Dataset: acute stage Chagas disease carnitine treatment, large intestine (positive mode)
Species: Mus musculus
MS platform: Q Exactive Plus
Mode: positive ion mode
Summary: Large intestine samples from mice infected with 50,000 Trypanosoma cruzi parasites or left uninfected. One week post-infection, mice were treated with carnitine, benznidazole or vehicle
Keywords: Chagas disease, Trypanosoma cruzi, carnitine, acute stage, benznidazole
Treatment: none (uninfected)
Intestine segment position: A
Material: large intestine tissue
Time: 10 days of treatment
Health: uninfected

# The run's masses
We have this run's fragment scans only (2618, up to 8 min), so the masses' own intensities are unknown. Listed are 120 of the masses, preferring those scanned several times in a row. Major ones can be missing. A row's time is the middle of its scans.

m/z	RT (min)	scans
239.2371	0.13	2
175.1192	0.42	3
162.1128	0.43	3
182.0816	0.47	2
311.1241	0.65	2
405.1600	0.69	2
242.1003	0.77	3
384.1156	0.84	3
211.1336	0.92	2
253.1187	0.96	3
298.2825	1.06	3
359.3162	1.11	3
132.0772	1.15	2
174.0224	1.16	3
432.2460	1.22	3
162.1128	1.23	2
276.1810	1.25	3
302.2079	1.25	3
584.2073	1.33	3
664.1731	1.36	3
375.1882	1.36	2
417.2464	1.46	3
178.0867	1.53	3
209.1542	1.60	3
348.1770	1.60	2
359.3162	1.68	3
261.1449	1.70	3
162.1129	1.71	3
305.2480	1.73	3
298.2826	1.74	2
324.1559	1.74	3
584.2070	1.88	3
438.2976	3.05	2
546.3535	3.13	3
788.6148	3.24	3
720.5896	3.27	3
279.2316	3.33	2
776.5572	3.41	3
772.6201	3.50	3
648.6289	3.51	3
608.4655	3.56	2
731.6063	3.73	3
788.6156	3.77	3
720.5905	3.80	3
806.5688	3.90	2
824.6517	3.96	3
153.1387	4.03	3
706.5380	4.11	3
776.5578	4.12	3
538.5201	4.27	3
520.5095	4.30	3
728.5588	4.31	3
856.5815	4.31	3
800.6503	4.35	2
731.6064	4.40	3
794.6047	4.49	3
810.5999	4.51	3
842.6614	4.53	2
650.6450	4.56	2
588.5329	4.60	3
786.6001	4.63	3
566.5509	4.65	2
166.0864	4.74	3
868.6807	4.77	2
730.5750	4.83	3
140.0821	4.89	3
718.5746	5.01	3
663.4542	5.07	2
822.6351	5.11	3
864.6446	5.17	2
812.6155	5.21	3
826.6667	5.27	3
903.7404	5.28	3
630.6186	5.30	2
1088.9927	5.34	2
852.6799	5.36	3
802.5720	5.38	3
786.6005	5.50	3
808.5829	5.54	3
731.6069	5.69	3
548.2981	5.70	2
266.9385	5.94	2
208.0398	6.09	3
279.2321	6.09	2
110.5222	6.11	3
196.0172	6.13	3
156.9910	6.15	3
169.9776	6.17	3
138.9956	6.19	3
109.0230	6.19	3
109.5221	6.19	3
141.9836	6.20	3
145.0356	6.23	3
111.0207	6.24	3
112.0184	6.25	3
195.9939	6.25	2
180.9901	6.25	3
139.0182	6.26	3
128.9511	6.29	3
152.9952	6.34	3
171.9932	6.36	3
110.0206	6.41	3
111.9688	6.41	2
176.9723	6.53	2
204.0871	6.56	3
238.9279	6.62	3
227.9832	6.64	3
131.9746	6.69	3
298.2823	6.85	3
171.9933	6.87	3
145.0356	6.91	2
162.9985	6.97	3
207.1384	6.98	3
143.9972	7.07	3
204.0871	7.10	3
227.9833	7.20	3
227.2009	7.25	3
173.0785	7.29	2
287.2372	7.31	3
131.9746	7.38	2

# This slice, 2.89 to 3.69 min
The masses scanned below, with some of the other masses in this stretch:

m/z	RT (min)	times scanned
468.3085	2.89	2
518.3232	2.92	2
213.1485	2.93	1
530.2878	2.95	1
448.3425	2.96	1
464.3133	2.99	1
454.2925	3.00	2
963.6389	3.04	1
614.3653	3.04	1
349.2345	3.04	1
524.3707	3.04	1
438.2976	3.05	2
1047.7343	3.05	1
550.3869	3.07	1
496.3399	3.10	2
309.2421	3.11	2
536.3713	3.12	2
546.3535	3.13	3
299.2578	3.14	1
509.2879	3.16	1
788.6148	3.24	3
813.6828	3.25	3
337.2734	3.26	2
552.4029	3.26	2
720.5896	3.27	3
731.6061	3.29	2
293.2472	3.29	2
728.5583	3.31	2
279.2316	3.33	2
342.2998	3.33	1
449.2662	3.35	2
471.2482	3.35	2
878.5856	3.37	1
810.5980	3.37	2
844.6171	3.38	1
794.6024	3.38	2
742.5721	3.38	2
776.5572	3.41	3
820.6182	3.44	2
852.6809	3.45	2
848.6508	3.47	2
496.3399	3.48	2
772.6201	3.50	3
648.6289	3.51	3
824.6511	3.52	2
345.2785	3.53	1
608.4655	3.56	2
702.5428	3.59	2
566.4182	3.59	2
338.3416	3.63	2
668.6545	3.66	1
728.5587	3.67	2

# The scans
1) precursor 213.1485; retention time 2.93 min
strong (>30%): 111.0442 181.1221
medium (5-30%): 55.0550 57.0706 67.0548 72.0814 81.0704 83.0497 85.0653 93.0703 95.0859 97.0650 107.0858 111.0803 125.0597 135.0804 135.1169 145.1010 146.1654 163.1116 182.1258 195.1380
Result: Composition C12H21O3+; not identified further.

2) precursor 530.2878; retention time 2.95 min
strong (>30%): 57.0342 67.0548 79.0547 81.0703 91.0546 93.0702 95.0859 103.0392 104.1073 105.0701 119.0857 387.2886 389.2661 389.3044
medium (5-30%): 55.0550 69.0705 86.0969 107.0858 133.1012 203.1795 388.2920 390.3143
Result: Tentative composition C26H45NO8P+.

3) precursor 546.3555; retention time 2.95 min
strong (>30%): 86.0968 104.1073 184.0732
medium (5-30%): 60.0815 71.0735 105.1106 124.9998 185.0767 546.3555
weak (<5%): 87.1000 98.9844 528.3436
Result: Fragments: 184.0732 C5H15NO4P+, 104.1073 C5H14NO+. Fragments are those of a lysophosphatidylcholine. Mass fits LPC 20:3, C28H52NO7P, as [M+H]+. Double-bond position and branching are not determined.

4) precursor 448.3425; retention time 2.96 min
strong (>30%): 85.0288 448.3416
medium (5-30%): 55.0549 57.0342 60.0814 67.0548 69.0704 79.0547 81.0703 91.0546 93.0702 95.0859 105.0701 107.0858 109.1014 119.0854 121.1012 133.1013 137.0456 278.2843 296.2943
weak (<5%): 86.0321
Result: Assigned product ions: 85.0288 C4H5O2+, 81.0703 C6H9+, 60.0814 C3H10N+. CAR 20:4, C27H45NO4, [M+H]+ (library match). Compound class: acylcarnitine.

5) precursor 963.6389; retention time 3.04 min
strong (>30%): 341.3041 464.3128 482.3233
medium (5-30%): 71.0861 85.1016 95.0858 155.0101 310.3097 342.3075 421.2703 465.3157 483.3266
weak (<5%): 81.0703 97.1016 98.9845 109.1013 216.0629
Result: Composition C46H97N2O14P2+; not identified further.

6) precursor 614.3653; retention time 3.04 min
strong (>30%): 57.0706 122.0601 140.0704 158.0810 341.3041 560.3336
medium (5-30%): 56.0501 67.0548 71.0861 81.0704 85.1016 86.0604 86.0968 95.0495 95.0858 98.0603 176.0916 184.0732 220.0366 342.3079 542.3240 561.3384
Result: Mass differences fit 3 H2O to 560.3336. Small ions: 86.0604 C4H8NO+, 85.1016 C6H13+, 71.0861 C5H11+, 67.0548 C5H7+, 57.0706 C4H9+. Formula candidates: C30H52N3O10+, score 0.17. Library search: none.

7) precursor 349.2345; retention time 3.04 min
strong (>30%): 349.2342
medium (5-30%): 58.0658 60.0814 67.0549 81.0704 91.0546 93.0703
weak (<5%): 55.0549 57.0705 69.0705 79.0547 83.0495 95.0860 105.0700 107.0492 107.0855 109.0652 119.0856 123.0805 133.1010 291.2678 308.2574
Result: Tentative composition C19H34NaO4+.

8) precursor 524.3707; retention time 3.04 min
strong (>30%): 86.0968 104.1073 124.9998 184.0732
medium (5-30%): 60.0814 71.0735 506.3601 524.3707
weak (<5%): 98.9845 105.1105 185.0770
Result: Level 3: LPC 18:0 | C26H54NO7P | [M+H]+.

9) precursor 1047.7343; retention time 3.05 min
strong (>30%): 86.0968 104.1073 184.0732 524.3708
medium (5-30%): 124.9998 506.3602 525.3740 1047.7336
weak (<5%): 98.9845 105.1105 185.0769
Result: Comes out with scan 8, and the two masses fit one molecule, C26H54NO7P, as [M+H]+ there and [2M+H]+ here. So this ion is probably C52H109N2O14P2+.

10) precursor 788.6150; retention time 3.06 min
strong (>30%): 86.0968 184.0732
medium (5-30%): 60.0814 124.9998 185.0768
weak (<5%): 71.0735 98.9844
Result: Level 3: PC 36:1 | C44H86NO8P | [M+H]+.

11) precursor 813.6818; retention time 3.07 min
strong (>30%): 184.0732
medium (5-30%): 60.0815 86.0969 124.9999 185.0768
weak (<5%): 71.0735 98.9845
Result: Fragments: 184.0732 C5H15NO4P+, 124.9999 C2H6O4P+, 86.0969 C5H12N+. SM 42:2;O2, C47H93N2O6P, [M+H]+; sphingomyelin by its class-specific fragments.

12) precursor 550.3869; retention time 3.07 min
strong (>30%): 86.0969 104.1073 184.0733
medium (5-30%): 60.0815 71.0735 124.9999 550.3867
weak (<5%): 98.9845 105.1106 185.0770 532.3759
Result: Fragments are those of a lysophosphatidylcholine. Mass fits LPC 20:1, C28H56NO7P, as [M+H]+.

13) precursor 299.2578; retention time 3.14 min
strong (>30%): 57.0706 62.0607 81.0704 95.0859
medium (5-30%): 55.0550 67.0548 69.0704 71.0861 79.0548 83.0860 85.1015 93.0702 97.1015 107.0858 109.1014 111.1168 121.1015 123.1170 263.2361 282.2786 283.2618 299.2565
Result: Composition C18H35O3+; not identified further. Class: Fatty Acyls.
Chance of each structure for C18H34O3 [M+H]+: 12% 10-Oxooctadecanoic acid, CCCCCCCCC(=O)CCCCCCCCC(=O)O | 7% FA 18:1+1O, CCCCCCCCC1OC1CCCCCCCC(=O)O | 81% something else

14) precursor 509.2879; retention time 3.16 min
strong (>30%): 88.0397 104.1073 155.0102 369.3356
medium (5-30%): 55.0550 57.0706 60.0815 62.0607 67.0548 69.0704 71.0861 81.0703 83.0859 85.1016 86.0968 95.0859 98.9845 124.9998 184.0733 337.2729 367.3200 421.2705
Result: Small ions: 104.1073 C5H14NO+, 95.0859 C7H11+, 88.0397 C3H6NO2+, 86.0968 C5H12N+, 57.0706 C4H9+. Often a marker: 104.1073 (choline); isomers are possible. Formula: undetermined. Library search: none.

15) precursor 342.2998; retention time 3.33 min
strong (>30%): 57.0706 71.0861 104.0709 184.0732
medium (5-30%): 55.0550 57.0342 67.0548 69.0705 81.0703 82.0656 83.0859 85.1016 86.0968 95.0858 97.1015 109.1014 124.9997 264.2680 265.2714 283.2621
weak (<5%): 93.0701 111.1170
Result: Small ions: 104.0709 C4H10NO2+, 95.0858 C7H11+, 85.1016 C6H13+, 71.0861 C5H11+, 57.0706 C4H9+. Formula: undetermined. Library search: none.

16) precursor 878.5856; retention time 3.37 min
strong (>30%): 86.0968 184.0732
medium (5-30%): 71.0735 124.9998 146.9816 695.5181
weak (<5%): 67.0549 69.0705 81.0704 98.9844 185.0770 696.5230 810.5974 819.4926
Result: Tentative composition C47H86NNaO10P+. Another ion of the same compound would help confirm this.

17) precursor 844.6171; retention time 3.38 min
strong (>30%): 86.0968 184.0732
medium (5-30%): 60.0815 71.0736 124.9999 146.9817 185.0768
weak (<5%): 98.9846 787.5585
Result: Tentative composition C48H88NNaO7P+. Another ion of the same compound would help confirm this.

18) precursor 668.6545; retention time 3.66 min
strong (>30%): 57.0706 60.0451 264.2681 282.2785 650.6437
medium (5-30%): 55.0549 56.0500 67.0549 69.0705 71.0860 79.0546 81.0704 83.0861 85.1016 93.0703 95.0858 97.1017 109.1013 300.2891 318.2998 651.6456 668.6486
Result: Mass differences fit H2O to 650.6437. Fragments: 650.6437 C42H84NO3+, 264.2681 C18H34N+, 60.0451 C2H6NO+, 57.0706 C4H9+. Likely the lipid Cer 42:0;O3 (C42H85NO4, [M+H]+).

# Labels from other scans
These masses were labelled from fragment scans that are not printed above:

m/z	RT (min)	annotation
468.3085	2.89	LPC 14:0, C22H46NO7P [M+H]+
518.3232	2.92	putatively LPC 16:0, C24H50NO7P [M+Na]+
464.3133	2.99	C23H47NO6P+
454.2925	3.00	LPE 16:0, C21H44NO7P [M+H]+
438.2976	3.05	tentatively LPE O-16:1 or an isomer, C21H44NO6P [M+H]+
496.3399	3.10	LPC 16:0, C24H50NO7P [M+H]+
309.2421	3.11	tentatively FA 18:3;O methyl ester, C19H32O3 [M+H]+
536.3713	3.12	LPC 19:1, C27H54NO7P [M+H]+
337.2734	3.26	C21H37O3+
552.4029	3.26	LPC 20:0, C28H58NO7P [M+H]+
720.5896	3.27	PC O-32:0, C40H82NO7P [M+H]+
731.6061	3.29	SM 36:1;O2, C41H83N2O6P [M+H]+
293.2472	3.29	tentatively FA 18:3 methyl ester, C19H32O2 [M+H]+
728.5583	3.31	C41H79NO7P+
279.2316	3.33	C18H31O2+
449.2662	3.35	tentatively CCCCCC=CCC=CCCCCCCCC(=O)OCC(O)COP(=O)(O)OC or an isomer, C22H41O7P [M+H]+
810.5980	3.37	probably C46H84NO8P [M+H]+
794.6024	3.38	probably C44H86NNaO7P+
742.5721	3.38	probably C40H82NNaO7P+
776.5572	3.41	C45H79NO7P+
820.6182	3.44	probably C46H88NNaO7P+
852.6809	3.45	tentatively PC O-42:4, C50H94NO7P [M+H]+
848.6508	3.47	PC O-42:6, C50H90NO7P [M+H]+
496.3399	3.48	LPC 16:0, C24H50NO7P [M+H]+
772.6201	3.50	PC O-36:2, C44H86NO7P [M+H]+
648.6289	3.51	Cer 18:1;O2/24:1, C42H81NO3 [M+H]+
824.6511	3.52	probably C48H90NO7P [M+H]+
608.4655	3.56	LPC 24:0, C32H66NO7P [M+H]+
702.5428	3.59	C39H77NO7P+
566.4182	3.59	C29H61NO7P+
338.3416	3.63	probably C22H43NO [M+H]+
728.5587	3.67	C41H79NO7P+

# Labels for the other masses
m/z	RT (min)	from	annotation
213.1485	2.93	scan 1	C12H21O3+
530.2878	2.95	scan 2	tentatively C26H45NO8P+
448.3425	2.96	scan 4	putatively CAR 20:4, C27H45NO4 [M+H]+
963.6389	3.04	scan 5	probably C46H97N2O14P2+
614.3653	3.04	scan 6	unlabelled
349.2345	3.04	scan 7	tentatively C19H34NaO4+
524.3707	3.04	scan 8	LPC 18:0, C26H54NO7P [M+H]+
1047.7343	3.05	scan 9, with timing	probably [2M+H]+ of the molecule that gives 524.3707 (LPC 18:0)
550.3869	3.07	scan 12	LPC 20:1, C28H56NO7P [M+H]+
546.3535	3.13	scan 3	LPC 20:3, C28H52NO7P [M+H]+
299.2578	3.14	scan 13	C18H35O3+
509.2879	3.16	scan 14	unlabelled
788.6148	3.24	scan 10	PC 36:1, C44H86NO8P [M+H]+
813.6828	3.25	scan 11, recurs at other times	SM 42:2;O2, C47H93N2O6P [M+H]+ (perhaps background, or a peak's tail)
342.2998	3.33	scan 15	unlabelled
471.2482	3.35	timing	probably [M+Na]+ of the molecule that gives 449.2662 (tentatively CCCCCC=CCC=CCCCCCCCC(=O)OCC(O)COP(=O)(O)OC or an isomer)
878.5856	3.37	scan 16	tentatively C47H86NNaO10P+
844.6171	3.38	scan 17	tentatively C48H88NNaO7P+
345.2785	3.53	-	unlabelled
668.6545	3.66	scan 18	likely Cer 42:0;O3, C42H85NO4 [M+H]+

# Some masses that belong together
- At 3.04 min, 2 masses probably come from one molecule, LPC 18:0 (C26H54NO7P): 524.3707 [M+H]+ and 1047.7343 [2M+H]+.
- At 3.35 min, 2 masses probably come from one molecule, tentatively CCCCCC=CCC=CCCCCCCCC(=O)OCC(O)COP(=O)(O)OC or an isomer (C22H41O7P): 449.2662 [M+H]+ and 471.2482 [M+Na]+.